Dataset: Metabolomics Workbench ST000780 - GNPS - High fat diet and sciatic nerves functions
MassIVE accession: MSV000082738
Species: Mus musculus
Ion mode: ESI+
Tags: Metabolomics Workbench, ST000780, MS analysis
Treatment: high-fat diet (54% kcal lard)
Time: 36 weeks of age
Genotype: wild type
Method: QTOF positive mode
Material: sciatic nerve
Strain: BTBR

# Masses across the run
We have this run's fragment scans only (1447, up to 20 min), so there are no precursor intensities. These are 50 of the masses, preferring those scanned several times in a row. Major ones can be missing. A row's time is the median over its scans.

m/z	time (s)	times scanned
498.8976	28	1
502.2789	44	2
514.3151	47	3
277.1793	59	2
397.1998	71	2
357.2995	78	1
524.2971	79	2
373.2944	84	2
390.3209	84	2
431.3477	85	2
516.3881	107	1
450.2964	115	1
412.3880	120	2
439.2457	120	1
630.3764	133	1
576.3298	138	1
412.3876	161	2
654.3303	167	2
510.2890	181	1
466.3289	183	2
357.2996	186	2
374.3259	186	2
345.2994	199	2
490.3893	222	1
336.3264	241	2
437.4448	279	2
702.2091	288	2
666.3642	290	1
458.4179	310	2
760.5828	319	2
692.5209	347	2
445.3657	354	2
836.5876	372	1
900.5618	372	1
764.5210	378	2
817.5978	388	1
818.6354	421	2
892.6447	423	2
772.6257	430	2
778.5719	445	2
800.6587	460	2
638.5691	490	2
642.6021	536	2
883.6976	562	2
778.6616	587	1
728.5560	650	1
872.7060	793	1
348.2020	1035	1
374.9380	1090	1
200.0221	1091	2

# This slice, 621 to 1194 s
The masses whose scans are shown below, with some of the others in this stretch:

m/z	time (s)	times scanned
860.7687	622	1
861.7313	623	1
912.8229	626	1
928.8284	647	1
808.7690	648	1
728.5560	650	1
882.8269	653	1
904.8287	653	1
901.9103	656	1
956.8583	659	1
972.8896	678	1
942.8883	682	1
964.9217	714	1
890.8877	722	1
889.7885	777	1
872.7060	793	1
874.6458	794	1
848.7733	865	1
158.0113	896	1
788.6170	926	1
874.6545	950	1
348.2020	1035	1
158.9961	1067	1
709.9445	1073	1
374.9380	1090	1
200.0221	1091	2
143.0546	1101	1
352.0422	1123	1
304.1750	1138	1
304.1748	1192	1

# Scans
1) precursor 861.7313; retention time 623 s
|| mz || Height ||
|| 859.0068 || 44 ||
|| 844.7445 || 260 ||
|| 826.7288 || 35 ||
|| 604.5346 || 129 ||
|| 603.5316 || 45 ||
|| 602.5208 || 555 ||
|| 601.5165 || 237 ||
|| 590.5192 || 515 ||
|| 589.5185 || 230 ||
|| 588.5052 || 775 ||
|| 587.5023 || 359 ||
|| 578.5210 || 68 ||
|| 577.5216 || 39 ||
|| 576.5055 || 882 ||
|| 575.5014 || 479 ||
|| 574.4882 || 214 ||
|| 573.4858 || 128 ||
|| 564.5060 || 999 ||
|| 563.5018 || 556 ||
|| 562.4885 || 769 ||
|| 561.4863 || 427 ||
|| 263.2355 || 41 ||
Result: Ion formula probably C57H97O5+.

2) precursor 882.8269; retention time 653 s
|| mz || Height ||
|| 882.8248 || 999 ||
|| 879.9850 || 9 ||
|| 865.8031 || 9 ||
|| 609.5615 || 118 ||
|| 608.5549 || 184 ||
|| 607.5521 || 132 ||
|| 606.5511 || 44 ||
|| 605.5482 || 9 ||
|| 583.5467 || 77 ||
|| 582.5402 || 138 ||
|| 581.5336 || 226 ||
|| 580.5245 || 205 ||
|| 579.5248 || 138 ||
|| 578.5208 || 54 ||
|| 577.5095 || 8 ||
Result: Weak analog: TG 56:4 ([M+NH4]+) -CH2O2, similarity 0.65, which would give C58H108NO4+.

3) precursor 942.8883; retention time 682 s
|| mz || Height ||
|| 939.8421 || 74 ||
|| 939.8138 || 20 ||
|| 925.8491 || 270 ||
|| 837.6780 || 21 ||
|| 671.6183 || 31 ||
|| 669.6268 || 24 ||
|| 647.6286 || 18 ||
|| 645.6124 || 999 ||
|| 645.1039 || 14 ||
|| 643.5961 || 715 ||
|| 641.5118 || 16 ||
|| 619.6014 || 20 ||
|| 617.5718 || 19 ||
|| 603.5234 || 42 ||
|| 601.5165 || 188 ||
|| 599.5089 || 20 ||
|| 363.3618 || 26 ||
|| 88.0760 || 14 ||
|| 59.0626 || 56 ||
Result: Ion formula probably C61H116NO5+.

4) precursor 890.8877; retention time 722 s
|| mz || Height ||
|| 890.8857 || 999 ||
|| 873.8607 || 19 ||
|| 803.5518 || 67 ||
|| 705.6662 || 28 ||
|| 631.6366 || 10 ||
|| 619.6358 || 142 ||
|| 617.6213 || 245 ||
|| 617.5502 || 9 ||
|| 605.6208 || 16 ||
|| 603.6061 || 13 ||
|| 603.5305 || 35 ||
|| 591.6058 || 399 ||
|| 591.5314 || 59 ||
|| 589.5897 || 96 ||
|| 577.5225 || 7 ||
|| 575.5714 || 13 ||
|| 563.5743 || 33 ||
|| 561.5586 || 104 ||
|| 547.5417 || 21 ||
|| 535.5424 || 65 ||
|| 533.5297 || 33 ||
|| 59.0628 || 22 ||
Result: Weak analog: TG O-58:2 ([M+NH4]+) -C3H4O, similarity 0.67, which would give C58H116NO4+.

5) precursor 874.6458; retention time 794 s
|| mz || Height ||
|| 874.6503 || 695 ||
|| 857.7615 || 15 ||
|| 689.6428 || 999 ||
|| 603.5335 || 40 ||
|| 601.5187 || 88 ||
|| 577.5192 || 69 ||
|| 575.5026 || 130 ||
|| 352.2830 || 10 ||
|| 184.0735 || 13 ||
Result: PS 42:1, C48H92NO10P, [M+H]+; phosphatidylserine by its class-specific fragments.
Fragment ions: 874.6503: C48H93NO10P+ precursor; 603.5335: C39H71O4+; 601.5187: C39H69O4+; 577.5192: C37H69O4+; 575.5026: C37H67O4+

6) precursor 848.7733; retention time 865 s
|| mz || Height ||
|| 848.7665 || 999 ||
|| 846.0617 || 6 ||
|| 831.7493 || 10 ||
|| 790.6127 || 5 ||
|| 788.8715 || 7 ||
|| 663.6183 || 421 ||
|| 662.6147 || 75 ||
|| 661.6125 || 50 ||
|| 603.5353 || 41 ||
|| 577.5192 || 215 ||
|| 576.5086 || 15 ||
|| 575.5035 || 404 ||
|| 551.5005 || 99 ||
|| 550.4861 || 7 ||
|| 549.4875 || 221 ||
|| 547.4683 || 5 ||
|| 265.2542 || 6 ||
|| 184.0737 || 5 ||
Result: Ion formula C53H102NO6+; adduct and structure open. (p = 1.00). Likely class: Glycerolipids.
Fragment ions: 848.7665: C53H102NO6+ precursor; 661.6125: C43H81O4+; 603.5353: C39H71O4+; 577.5192: C37H69O4+; 575.5035: C37H67O4+; 549.4875: C35H65O4+

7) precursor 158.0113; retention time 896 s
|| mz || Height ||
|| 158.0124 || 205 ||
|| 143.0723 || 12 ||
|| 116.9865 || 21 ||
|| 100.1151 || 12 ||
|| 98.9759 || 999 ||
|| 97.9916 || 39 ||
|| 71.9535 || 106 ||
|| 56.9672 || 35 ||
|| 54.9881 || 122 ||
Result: Reads as inorganic or metal-containing ion. (p = 0.80)

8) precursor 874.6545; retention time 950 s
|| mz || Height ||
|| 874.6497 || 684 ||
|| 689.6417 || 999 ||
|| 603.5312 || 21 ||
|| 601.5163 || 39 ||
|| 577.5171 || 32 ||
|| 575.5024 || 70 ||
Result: PS 42:1, C48H92NO10P, [M+H]+; phosphatidylserine by its class-specific fragments. Only the total of carbons and double bonds is known.
Fragment ions: 874.6497: C48H93NO10P+ precursor; 575.5024: C37H67O4+

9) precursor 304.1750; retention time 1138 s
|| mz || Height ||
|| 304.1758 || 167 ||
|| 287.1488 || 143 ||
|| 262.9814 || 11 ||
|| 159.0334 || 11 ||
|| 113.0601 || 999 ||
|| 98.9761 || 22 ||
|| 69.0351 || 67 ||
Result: Ion formula C14H26NO6+; adduct and structure open. (p = 1.00). Likely class: Carboxylic acids and derivatives.
Fragment ions: 304.1758: C14H26NO6+ precursor; 287.1488: C14H23O6+ (loss of NH3); 113.0601: C6H9O2+

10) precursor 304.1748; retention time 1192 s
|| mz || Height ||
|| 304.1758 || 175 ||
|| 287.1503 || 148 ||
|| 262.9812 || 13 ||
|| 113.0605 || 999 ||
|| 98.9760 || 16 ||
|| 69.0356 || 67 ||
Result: Ion formula C14H26NO6+; adduct and structure open. (p = 1.00). Likely class: Carboxylic acids and derivatives.
Fragment ions: 304.1758: C14H26NO6+ precursor; 287.1503: C14H23O6+ (loss of NH3); 113.0605: C6H9O2+

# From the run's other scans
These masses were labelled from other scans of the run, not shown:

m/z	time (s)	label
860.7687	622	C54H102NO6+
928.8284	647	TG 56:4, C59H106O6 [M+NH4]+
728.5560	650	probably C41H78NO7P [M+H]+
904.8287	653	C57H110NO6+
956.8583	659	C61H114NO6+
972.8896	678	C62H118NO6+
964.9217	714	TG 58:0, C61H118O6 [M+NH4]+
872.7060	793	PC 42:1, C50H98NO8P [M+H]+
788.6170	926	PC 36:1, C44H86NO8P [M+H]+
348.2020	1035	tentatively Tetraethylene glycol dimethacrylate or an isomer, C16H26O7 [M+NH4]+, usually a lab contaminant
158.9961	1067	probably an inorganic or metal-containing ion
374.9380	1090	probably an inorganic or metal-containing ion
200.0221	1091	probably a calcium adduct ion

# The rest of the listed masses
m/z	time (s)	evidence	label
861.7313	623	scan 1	tentatively C57H97O5+
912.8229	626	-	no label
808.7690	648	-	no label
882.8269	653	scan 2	no label
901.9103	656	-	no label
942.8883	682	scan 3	tentatively C61H116NO5+
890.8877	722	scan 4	no label
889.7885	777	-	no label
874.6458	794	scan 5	PS 42:1, C48H92NO10P [M+H]+
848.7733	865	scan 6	C53H102NO6+
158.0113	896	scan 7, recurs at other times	probably an inorganic or metal-containing ion (perhaps background, or a peak's tail)
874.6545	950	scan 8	PS 42:1, C48H92NO10P [M+H]+
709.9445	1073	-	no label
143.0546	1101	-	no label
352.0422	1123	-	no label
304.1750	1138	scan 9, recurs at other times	C14H26NO6+ (perhaps background, or a peak's tail)
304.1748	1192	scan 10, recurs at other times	C14H26NO6+ (perhaps background, or a peak's tail)